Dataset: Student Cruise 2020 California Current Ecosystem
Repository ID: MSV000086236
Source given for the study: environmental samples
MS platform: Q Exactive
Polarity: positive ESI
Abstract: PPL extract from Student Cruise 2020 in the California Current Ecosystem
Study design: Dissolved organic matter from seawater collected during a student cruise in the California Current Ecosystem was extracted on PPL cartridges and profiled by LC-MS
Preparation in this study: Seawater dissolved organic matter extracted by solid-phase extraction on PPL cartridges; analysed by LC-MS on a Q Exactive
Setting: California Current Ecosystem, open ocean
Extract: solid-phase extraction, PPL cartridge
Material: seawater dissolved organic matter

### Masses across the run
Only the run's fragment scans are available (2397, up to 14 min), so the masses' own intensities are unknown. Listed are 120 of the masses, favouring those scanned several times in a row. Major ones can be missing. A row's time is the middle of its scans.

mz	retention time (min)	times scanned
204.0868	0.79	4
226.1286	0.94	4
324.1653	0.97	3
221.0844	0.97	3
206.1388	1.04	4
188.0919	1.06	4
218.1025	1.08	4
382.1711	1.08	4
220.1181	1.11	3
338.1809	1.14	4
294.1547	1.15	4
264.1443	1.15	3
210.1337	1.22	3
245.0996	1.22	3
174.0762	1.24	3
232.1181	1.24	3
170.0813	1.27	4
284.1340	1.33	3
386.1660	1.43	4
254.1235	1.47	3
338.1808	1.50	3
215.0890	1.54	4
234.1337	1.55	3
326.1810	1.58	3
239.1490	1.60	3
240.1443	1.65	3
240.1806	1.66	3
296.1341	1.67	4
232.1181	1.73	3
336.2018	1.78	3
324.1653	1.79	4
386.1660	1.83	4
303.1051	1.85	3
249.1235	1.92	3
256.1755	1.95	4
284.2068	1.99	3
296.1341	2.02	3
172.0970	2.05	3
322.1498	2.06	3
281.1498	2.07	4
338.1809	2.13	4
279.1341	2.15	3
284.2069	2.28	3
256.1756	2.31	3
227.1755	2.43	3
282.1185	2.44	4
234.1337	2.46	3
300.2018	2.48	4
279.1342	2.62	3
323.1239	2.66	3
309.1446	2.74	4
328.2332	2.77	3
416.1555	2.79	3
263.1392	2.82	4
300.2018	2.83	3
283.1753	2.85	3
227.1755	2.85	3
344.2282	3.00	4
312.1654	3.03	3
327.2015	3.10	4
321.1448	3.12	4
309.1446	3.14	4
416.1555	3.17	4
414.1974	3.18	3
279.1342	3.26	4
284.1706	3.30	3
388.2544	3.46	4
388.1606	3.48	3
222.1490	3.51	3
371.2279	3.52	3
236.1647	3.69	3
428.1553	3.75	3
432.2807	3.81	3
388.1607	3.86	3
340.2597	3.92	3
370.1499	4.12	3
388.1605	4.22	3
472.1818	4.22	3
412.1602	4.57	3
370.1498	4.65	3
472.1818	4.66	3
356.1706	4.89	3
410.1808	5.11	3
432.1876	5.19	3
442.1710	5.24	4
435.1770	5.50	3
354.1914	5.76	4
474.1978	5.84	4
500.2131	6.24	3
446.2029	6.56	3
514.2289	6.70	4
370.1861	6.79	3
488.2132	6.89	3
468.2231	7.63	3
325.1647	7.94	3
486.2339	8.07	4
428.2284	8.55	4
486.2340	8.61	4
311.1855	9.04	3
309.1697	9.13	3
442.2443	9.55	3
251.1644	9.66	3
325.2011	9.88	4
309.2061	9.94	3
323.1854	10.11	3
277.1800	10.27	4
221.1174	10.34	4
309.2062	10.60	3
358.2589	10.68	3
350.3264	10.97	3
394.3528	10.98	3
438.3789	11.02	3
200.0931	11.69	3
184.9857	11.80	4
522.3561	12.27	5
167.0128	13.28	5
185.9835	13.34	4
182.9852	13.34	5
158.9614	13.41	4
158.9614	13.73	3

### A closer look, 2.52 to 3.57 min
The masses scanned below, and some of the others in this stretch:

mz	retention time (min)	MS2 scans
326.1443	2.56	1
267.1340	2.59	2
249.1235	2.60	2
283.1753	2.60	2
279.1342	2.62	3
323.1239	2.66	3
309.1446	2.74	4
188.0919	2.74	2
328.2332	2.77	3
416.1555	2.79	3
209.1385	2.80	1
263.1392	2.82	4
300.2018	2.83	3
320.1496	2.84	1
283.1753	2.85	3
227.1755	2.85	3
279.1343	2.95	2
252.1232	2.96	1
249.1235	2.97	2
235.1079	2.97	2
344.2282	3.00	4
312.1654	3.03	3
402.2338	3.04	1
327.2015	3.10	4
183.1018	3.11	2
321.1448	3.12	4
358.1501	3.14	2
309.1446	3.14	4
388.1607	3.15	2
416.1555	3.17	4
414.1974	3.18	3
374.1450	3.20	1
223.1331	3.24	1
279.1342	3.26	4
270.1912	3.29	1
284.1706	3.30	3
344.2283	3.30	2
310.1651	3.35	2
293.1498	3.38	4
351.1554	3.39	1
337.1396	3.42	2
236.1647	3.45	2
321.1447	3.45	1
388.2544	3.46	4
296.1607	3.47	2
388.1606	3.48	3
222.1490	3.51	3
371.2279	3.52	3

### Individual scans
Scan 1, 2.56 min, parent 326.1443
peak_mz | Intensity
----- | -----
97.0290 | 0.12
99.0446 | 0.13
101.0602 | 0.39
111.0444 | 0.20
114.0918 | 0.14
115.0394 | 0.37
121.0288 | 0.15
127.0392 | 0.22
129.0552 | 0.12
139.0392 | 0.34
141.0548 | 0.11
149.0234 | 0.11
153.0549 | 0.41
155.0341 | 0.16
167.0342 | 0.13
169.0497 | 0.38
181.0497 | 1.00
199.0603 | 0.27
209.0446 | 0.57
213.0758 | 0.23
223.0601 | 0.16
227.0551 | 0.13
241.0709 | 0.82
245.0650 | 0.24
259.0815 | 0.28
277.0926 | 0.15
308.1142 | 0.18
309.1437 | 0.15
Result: Likely formula C12H20O9 ([M+NH4]+, ion C12H24NO9+).
Assigned peaks: 97.0290: C5H5O2+ | 99.0446: C5H7O2+ | 101.0602: C5H9O2+ | 111.0444: C6H7O2+ | 115.0394: C5H7O3+ | 121.0288: C7H5O2+ | 127.0392: C6H7O3+ | 129.0552: C6H9O3+ (C6H15NO6 lost) | 139.0392: C7H7O3+ | 141.0548: C7H9O3+ | 149.0234: C8H5O3+ | 153.0549: C8H9O3+ | 155.0341: C7H7O4+ | 167.0342: C8H7O4+ | 169.0497: C8H9O4+ | 181.0497: C9H9O4+ | 199.0603: C9H11O5+ | 209.0446: C10H9O5+ | 213.0758: C10H13O5+ | 223.0601: C11H11O5+ | 227.0551: C10H11O6+ | 241.0709: C11H13O6+ | 259.0815: C11H15O7+ | 277.0926: C11H17O8+

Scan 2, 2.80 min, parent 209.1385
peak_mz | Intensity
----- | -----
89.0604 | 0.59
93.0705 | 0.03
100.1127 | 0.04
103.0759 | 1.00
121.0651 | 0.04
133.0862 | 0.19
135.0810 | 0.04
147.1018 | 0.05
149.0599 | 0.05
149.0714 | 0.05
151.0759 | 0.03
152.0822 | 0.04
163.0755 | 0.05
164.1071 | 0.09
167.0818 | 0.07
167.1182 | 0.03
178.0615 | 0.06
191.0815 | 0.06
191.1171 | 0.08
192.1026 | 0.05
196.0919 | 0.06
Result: Likely formula C9H20O5 ([M+H]+, ion C9H21O5+).
Assigned peaks: 89.0604: C4H9O2+ (C5H12O3 lost) | 103.0759: C5H11O2+ (C4H10O3 lost) | 121.0651: C8H9O+ | 133.0862: C6H13O3+ (C3H8O2 lost) | 147.1018: C7H15O3+ (C2H6O2 lost)
Candidates for C9H20O5 [M+H]+, with the chance of each: 0.44 COCCOCCOCCOCCO | 0.56 none of these

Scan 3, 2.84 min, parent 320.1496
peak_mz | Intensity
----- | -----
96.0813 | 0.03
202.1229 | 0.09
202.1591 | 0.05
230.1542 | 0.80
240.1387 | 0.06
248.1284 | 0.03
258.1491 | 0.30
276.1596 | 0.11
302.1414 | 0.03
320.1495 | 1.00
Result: Likely formula C17H21NO5 ([M+H]+, ion C17H22NO5+).
Assigned peaks: 202.1229: C13H16NO+ (C4H6O4 lost) | 202.1591: C14H20N+ (C3H2O5 lost) | 230.1542: C15H20NO+ (C2H2O4 lost) | 240.1387: C16H18NO+ (CH4O4 lost) | 258.1491: C16H20NO2+ (CH2O3 lost) | 276.1596: C16H22NO3+ (CO2 lost) | 320.1495: precursor

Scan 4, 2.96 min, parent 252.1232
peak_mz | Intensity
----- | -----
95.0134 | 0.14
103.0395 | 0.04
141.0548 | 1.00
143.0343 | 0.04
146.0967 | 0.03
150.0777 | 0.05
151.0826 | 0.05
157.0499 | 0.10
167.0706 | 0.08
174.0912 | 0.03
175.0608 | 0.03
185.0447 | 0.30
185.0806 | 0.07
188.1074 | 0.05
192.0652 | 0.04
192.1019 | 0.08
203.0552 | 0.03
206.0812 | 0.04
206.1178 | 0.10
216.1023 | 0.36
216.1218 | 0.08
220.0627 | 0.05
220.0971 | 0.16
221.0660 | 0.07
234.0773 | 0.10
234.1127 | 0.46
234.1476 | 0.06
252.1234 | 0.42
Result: Likely formula C13H17NO4 ([M+H]+, ion C13H18NO4+).
Assigned peaks: 95.0134: C5H3O2+ (C8H15NO2 lost) | 141.0548: C7H9O3+ (C6H9NO lost) | 143.0343: C6H7O4+ (C7H11N lost) | 157.0499: C7H9O4+ (C6H9N lost) | 167.0706: C9H11O3+ (C4H7NO lost) | 185.0806: C9H13O4+ (C4H5N lost) | 188.1074: C12H14NO+ (CH2O2 + H2O lost) | 192.0652: C10H10NO3+ (C3H8O lost) | 192.1019: C11H14NO2+ (C2H4O2 lost) | 206.1178: C12H16NO2+ (CH2O2 lost) | 216.1023: C13H14NO2+ (2 H2O lost) | 220.0971: C12H14NO3+ (CH4O lost) | 234.1127: C13H16NO3+ (H2O lost) | 252.1234: precursor

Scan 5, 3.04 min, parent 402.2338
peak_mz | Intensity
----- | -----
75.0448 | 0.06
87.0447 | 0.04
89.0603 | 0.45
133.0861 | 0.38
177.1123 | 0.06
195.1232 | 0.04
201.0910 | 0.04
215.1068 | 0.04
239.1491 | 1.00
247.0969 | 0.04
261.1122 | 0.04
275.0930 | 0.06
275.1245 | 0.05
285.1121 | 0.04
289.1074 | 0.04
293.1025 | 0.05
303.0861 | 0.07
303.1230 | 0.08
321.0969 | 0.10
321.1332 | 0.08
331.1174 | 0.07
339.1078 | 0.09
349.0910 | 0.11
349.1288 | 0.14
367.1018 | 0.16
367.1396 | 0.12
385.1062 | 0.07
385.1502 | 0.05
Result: Likely formula C16H32O10 ([M+NH4]+, ion C16H36NO10+). Class: Organooxygen compounds.
Assigned peaks: 75.0448: C3H7O2+ | 89.0603: C4H9O2+ | 133.0861: C6H13O3+ | 177.1123: C8H17O4+ | 195.1232: C8H19O5+ | 201.0910: C13H13O2+ | 215.1068: C14H15O2+ | 239.1491: C10H23O6+ (C6H13NO4 lost)

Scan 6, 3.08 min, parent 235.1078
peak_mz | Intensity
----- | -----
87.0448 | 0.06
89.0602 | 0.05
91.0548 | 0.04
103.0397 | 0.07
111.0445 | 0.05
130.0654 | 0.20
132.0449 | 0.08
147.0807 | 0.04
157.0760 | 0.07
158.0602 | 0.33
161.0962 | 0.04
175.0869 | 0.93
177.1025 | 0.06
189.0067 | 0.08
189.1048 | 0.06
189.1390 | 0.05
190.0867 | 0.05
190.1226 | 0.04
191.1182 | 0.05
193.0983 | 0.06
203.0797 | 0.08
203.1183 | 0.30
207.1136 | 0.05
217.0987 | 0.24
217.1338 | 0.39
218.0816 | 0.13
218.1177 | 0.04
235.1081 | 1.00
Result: Likely formula C12H14N2O3 ([M+H]+, ion C12H15N2O3+).
Assigned peaks: 87.0448: C4H7O2+ (C8H8N2O lost) | 91.0548: C7H7+ (C5H8N2O3 lost) | 103.0397: C4H7O3+ (C8H8N2 lost) | 111.0445: C6H7O2+ (C6H8N2O lost) | 130.0654: C9H8N+ (C3H7NO3 lost) | 132.0449: C8H6NO+ (C4H9NO2 lost) | 147.0807: C10H11O+ (C2H4N2O2 lost) | 157.0760: C10H9N2+ (C2H6O3 lost) | 158.0602: C10H8NO+ (C2H7NO2 lost) | 161.0962: C11H13O+ (CH2N2O2 lost) | 175.0869: C10H11N2O+ (C2H4O2 lost) | 177.1025: C10H13N2O+ (C2H2O2 lost) | 190.0867: C11H12NO2+ (CH3NO lost) | 191.1182: C11H15N2O+ (CO2 lost) | 193.0983: C10H13N2O2+ (C2H2O lost) | 207.1136: C11H15N2O2+ (CO lost) | 217.0987: C12H13N2O2+ (H2O lost) | 218.0816: C12H12NO3+ (NH3 lost) | 235.1081: precursor

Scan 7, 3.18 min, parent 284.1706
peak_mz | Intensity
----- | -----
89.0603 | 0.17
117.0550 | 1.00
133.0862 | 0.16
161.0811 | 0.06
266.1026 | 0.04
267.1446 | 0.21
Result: Tentatively COC(=O)COCCOCCOCCOCCO (C11H22O7, [M+NH4]+). Class: Carboxylic acids and derivatives.
Assigned peaks: 89.0603: C4H9O2+ (C7H17NO5 lost) | 117.0550: C5H9O3+ | 133.0862: C6H13O3+ (C5H13NO4 lost) | 267.1446: C11H23O7+ (NH3 lost)
Candidates for C11H22O7 [M+NH4]+, with the chance of each: 0.69 COC(=O)COCCOCCOCCOCCO | 0.31 none of these

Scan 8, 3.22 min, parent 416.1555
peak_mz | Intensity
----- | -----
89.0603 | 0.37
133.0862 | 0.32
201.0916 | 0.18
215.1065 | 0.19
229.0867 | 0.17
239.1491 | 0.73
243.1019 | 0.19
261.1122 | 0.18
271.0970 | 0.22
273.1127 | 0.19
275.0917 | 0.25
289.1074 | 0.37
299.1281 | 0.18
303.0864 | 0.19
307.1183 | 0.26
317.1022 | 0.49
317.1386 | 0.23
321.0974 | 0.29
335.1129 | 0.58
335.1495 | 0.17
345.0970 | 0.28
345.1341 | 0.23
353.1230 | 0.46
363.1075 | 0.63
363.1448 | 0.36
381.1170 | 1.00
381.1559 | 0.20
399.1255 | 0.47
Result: Likely formula C18H22O10 ([M+NH4]+, ion C18H26NO10+).
Assigned peaks: 89.0603: C4H9O2+ | 133.0862: C6H13O3+ | 201.0916: C13H13O2+ | 215.1065: C14H15O2+ | 243.1019: C15H15O3+ | 261.1122: C15H17O4+ (C3H9NO6 lost) | 271.0970: C16H15O4+ | 273.1127: C16H17O4+ | 275.0917: C15H15O5+ | 289.1074: C16H17O5+ | 303.0864: C16H15O6+ | 307.1183: C16H19O6+ (C2H7NO4 lost) | 317.1022: C17H17O6+ | 321.0974: C16H17O7+ | 335.1129: C17H19O7+

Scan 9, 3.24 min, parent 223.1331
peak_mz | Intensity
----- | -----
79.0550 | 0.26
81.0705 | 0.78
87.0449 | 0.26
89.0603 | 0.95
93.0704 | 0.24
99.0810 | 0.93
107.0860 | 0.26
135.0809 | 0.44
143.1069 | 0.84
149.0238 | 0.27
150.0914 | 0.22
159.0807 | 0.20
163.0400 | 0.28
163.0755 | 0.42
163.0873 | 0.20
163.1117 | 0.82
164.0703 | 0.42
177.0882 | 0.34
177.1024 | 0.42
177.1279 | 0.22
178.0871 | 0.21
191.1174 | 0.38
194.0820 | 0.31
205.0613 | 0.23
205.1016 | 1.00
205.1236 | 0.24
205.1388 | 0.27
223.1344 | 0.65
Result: Likely formula C13H18O3 ([M+H]+, ion C13H19O3+).
Assigned peaks: 79.0550: C6H7+ (C7H12O3 lost) | 81.0705: C6H9+ (C7H10O3 lost) | 87.0449: C4H7O2+ (C9H12O lost) | 93.0704: C7H9+ (C6H10O3 lost) | 99.0810: C6H11O+ (C7H8O2 lost) | 107.0860: C8H11+ (C5H8O3 lost) | 135.0809: C9H11O+ (C4H8O2 lost) | 143.1069: C8H15O2+ (C5H4O lost) | 159.0807: C11H11O+ | 163.0755: C10H11O2+ (C3H8O lost) | 163.1117: C11H15O+ (C2H4O2 lost) | 177.1279: C12H17O+ (CH2O2 lost) | 205.1236: C13H17O2+ (H2O lost) | 223.1344: precursor

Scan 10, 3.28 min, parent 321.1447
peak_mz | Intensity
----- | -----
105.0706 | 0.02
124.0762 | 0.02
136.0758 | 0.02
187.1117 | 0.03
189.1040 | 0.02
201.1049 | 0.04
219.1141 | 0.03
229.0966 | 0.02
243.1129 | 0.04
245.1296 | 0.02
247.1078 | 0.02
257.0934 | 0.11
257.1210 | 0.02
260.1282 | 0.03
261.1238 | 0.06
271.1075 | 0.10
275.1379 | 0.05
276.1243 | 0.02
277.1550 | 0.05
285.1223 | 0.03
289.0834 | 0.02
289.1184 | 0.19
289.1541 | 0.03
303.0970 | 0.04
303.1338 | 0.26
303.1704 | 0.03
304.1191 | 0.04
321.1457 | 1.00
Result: Ion formula C16H21N2O5+; adduct and structure open.

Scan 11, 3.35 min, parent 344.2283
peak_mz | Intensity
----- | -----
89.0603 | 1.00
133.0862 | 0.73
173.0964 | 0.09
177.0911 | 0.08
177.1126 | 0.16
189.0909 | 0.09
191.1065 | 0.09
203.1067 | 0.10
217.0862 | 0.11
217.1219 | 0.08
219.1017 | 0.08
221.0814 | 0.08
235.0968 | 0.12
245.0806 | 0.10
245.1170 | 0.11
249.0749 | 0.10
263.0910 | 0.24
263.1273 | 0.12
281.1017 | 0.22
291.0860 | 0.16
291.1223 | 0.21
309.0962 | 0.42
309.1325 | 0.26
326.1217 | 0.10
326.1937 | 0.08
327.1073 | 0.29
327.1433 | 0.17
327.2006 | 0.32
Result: Likely heptaethylene glycol, OCCOCCOCCOCCOCCOCCOCCO or a close isomer (C14H30O8, [M+NH4]+).

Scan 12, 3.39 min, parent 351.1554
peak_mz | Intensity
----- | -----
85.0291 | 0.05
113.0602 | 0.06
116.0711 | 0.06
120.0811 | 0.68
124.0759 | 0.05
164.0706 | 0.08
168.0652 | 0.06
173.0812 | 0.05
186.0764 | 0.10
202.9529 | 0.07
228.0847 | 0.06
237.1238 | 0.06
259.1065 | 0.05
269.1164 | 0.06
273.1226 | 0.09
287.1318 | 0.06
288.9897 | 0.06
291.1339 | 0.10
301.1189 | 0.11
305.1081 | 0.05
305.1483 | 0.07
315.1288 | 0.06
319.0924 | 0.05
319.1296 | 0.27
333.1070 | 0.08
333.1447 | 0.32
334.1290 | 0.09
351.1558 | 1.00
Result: Ion formula C17H23N2O6+; adduct and structure open.
Assigned peaks: 85.0291: C4H5O2+ | 113.0602: C6H9O2+ | 116.0711: C5H10NO2+ | 120.0811: C8H10N+ | 124.0759: C7H10NO+ | 164.0706: C9H10NO2+ (C8H13NO4 lost) | 168.0652: C8H10NO3+ (C9H13NO3 lost) | 173.0812: C8H13O4+ (C9H10N2O2 lost) | 186.0764: C8H12NO4+ (C9H11NO2 lost) | 237.1238: C12H17N2O3+ (C5H6O3 lost) | 273.1226: C12H19NO6+• | 291.1339: C15H19N2O4+ (C2H4O2 lost) | 301.1189: C16H17N2O4+ | 319.1296: C16H19N2O5+ (CH4O lost) | 333.1447: C17H21N2O5+ (H2O lost) | 334.1290: C17H20NO6+ (NH3 lost) | 351.1558: precursor

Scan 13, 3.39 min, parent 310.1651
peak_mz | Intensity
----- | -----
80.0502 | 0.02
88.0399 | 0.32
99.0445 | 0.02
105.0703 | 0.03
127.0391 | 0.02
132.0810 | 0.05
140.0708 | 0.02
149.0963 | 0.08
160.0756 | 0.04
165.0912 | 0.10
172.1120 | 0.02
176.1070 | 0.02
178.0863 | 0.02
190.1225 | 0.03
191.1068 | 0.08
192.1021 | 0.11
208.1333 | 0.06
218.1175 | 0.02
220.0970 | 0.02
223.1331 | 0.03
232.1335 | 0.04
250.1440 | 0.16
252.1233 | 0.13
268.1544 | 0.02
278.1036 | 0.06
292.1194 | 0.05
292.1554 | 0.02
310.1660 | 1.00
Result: Ion formula C16H24NO5+; adduct and structure open.
Assigned peaks: 80.0502: C5H6N+ | 88.0399: C3H6NO2+ | 99.0445: C5H7O2+ | 105.0703: C8H9+ | 127.0391: C6H7O3+ (C10H17NO2 lost) | 132.0810: C9H10N+ (C7H14O5 lost) | 140.0708: C7H10NO2+ (C9H14O3 lost) | 149.0963: C10H13O+ (C6H11NO4 lost) | 160.0756: C10H10NO+ (C6H14O4 lost) | 165.0912: C10H13O2+ (C6H11NO3 lost) | 172.1120: C12H14N+ (C4H10O5 lost) | 176.1070: C11H14NO+ (C5H10O4 lost) | 178.0863: C10H12NO2+ (C6H12O3 lost) | 190.1225: C12H16NO+ (C4H8O4 lost) | 191.1068: C12H15O2+ (C4H9NO3 lost) | 192.1021: C11H14NO2+ (C5H10O3 lost) | 208.1333: C12H18NO2+ (C4H6O3 lost) | 218.1175: C13H16NO2+ (C3H8O3 lost) | 220.0970: C12H14NO3+ (C4H10O2 lost) | 223.1331: C13H19O3+ (C3H5NO2 lost) | 232.1335: C14H18NO2+ (C2H6O3 lost) | 250.1440: C14H20NO3+ (C2H4O2 lost) | 252.1233: C13H18NO4+ (C3H6O lost) | 268.1544: C14H22NO4+ (C2H2O lost) | 292.1554: C16H22NO4+ (H2O lost) | 310.1660: precursor

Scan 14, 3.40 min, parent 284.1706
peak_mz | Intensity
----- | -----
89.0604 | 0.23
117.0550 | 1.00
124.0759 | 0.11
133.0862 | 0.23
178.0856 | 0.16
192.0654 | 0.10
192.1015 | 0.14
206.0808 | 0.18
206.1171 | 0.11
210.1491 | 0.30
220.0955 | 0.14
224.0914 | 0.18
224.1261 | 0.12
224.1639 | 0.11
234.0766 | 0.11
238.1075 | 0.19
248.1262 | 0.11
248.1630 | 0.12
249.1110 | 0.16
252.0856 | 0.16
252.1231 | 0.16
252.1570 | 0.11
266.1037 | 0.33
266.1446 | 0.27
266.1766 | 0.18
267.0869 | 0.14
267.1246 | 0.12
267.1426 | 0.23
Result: Likely formula C11H22O7 ([M+NH4]+, ion C11H26NO7+).

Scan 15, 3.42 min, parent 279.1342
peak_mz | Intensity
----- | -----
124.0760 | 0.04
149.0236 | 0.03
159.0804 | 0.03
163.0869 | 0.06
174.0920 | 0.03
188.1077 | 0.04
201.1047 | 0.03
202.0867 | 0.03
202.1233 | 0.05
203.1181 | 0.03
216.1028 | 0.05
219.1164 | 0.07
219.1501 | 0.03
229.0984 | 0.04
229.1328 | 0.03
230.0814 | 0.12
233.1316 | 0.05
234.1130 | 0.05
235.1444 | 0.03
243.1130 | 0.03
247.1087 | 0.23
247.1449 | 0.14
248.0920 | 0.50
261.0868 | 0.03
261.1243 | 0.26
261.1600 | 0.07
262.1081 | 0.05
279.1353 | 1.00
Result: Ion formula C14H19N2O4+; adduct and structure open.
Assigned peaks: 124.0760: C7H10NO+ (C7H9NO3 lost) | 149.0236: C8H5O3+ (C6H14N2O lost) | 159.0804: C11H11O+ (C3H8N2O3 lost) | 163.0869: C9H11N2O+ (C5H8O3 lost) | 174.0920: C11H12NO+ (C3H7NO3 lost) | 188.1077: C12H14NO+ (C2H5NO3 lost) | 202.0867: C12H12NO2+ (C2H7NO2 lost) | 202.1233: C13H16NO+ (CH3NO3 lost) | 203.1181: C12H15N2O+ (C2H4O3 lost) | 216.1028: C13H14NO2+ (CH5NO2 lost) | 229.0984: C13H13N2O2+ | 230.0814: C13H12NO3+ | 234.1130: C13H16NO3+ (CH3NO lost) | 235.1444: C13H19N2O2+ (CO2 lost) | 243.1130: C14H15N2O2+ (2 H2O lost) | 247.1087: C13H15N2O3+ (CH4O lost) | 248.0920: C13H14NO4+ (CH5N lost) | 261.1243: C14H17N2O3+ (H2O lost) | 262.1081: C14H16NO4+ (NH3 lost) | 279.1353: precursor

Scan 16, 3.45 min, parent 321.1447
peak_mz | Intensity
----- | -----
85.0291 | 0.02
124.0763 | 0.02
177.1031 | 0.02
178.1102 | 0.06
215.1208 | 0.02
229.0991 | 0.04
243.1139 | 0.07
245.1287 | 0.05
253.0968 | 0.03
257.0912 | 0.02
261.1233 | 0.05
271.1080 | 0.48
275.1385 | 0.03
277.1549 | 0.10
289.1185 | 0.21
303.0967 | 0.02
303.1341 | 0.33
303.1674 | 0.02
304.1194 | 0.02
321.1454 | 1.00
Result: Ion formula C16H21N2O5+; adduct and structure open.
Assigned peaks: 178.1102: C10H14N2O+• | 243.1139: C14H15N2O2+ (C2H6O3 lost) | 245.1287: C14H17N2O2+ (C2H4O3 lost) | 261.1233: C14H17N2O3+ (C2H4O2 lost) | 271.1080: C15H15N2O3+ | 277.1549: C15H21N2O3+ (CO2 lost) | 289.1185: C15H17N2O4+ (CH4O lost) | 303.1341: C16H19N2O4+ (H2O lost) | 321.1454: precursor

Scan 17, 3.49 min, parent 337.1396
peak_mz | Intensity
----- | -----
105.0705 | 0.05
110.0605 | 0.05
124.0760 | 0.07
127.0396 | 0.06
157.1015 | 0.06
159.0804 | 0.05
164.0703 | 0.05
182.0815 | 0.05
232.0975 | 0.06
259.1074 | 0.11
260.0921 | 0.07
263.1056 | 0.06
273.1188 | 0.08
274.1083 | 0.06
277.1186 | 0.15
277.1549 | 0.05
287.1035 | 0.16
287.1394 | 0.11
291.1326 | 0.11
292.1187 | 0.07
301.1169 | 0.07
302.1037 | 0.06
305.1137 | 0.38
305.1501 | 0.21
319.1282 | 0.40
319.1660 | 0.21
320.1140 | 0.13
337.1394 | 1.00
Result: Ion formula probably C16H21N2O6+.
Assigned peaks: 105.0705: C8H9+ | 110.0605: C6H8NO+ | 124.0760: C7H10NO+ | 127.0396: C6H7O3+ | 157.1015: C12H13+ (C4H8N2O6 lost) | 159.0804: C11H11O+ (C5H10N2O5 lost) | 164.0703: C9H10NO2+ (C7H11NO4 lost) | 182.0815: C9H12NO3+ (C7H9NO3 lost) | 232.0975: C13H14NO3+ (C3H7NO3 lost) | 260.0921: C14H14NO4+ (C2H7NO2 lost) | 274.1083: C15H16NO4+ (CH5NO2 lost) | 277.1186: C14H17N2O4+ (C2H4O2 lost) | 287.1035: C15H15N2O4+ | 292.1187: C15H18NO5+ (CH3NO lost) | 302.1037: C16H16NO5+ (H2O + NH3 lost) | 305.1137: C15H17N2O5+ (CH4O lost) | 320.1140: C16H18NO6+ (NH3 lost) | 337.1394: precursor

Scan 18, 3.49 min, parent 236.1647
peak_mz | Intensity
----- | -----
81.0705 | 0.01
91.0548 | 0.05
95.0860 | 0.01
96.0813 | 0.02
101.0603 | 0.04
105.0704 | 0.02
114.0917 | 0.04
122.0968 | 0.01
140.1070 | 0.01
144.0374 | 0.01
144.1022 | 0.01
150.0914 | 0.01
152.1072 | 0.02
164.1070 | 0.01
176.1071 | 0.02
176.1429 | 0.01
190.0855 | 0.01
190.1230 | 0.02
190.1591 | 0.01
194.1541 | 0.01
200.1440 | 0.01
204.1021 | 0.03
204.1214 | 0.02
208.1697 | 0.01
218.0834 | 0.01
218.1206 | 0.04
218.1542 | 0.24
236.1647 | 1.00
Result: Ion formula C14H22NO2+; adduct and structure open.
Assigned peaks: 91.0548: C7H7+ (C7H15NO2 lost) | 95.0860: C7H11+ (C7H11NO2 lost) | 96.0813: C6H10N+ (C8H12O2 lost) | 101.0603: C5H9O2+ (C9H13N lost) | 105.0704: C8H9+ (C6H13NO2 lost) | 114.0917: C6H12NO+ (C8H10O lost) | 140.1070: C8H14NO+ (C6H8O lost) | 144.1022: C7H14NO2+ (C7H8 lost) | 152.1072: C9H14NO+ (C5H8O lost) | 164.1070: C10H14NO+ (C4H8O lost) | 176.1071: C11H14NO+ (C3H8O lost) | 190.1230: C12H16NO+ (C2H6O lost) | 194.1541: C12H20NO+ (C2H2O lost) | 208.1697: C13H22NO+ (CO lost) | 218.1542: C14H20NO+ (H2O lost) | 236.1647: precursor

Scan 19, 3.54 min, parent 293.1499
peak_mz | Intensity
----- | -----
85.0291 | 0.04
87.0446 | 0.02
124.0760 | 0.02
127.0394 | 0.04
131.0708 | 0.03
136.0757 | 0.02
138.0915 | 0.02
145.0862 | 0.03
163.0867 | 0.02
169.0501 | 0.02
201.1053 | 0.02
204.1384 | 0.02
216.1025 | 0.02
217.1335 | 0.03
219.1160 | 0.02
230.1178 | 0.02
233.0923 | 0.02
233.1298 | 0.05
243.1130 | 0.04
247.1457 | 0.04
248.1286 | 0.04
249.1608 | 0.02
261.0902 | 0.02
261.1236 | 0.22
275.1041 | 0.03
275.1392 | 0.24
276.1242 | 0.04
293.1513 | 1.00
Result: Ion formula C15H21N2O4+; adduct and structure open.
Assigned peaks: 85.0291: C4H5O2+ | 87.0446: C4H7O2+ | 124.0760: C7H10NO+ (C8H11NO3 lost) | 127.0394: C6H7O3+ (C9H14N2O lost) | 131.0708: C6H11O3+ (C9H10N2O lost) | 136.0757: C8H10NO+ (C7H11NO3 lost) | 138.0915: C8H12NO+ (C7H9NO3 lost) | 145.0862: C7H13O3+ (C8H8N2O lost) | 163.0867: C9H11N2O+ (C6H10O3 lost) | 169.0501: C8H9O4+ (C7H12N2 lost) | 204.1384: C13H18NO+ (C2H3NO3 lost) | 216.1025: C13H14NO2+ (C2H7NO2 lost) | 217.1335: C13H17N2O+ (C2H4O3 lost) | 230.1178: C14H16NO2+ (CH5NO2 lost) | 233.0923: C12H13N2O3+ (C3H8O lost) | 233.1298: C13H17N2O2+ (C2H4O2 lost) | 243.1130: C14H15N2O2+ | 247.1457: C14H19N2O2+ (CH2O2 lost) | 248.1286: C14H18NO3+ (CH3NO lost) | 249.1608: C14H21N2O2+ (CO2 lost) | 261.1236: C14H17N2O3+ (CH4O lost) | 275.1392: C15H19N2O3+ (H2O lost) | 276.1242: C15H18NO4+ (NH3 lost) | 293.1513: precursor

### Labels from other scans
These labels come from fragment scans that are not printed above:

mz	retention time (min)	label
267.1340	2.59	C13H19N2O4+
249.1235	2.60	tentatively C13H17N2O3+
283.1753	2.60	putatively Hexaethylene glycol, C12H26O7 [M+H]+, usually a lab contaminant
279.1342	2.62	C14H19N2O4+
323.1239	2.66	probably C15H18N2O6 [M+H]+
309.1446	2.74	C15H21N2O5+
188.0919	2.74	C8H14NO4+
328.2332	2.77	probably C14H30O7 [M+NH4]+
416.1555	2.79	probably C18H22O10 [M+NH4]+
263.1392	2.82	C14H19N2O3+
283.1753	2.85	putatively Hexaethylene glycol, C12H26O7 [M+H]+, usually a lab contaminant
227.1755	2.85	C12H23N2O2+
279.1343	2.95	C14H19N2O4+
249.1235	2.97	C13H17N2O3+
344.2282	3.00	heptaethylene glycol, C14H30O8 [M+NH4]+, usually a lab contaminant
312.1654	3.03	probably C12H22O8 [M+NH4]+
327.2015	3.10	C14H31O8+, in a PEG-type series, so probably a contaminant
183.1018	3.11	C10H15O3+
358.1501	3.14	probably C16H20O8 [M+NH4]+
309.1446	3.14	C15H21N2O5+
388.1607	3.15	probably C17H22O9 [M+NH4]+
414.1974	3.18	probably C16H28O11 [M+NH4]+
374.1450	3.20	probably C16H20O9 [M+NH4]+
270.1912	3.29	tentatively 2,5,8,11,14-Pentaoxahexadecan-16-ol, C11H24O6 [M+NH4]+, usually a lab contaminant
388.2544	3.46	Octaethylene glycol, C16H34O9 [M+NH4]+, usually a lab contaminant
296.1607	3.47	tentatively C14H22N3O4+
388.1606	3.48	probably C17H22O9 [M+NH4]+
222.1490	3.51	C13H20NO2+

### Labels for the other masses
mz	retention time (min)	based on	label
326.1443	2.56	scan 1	probably C12H20O9 [M+NH4]+
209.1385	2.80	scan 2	probably C9H20O5 [M+H]+
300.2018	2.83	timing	probably [M+NH4]+ of the molecule that gives 283.1753 (putatively Hexaethylene glycol), usually a lab contaminant
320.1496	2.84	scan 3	probably C17H21NO5 [M+H]+
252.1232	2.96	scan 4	probably C13H17NO4 [M+H]+
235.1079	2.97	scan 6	probably C12H14N2O3 [M+H]+
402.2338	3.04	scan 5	probably C16H32O10 [M+NH4]+
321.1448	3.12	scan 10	probably C16H21N2O5+
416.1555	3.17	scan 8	probably C18H22O10 [M+NH4]+
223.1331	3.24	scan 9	probably C13H18O3 [M+H]+
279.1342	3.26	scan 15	C14H19N2O4+
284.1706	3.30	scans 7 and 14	tentatively COC(=O)COCCOCCOCCOCCO, C11H22O7 [M+NH4]+, usually a lab contaminant
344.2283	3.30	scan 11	likely heptaethylene glycol or an isomer, C14H30O8 [M+NH4]+, usually a lab contaminant
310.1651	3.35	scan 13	C16H24NO5+
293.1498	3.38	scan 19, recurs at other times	C15H21N2O4+ (perhaps background, or a peak's tail)
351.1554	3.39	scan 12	C17H23N2O6+
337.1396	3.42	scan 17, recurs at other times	tentatively C16H21N2O6+ (perhaps background, or a peak's tail)
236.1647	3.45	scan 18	C14H22NO2+
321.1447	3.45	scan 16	C16H21N2O5+
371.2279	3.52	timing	probably [M+H]+ of the molecule that gives 388.2544 (Octaethylene glycol), usually a lab contaminant

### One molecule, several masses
- At 2.85 min, 2 masses probably come from one molecule, putatively Hexaethylene glycol (C12H26O7), usually a lab contaminant: 283.1753 [M+H]+ and 300.2018 [M+NH4]+.
- At 3.46 min, 2 masses probably come from one molecule, Octaethylene glycol (C16H34O9), usually a lab contaminant: 388.2544 [M+NH4]+ and 371.2279 [M+H]+.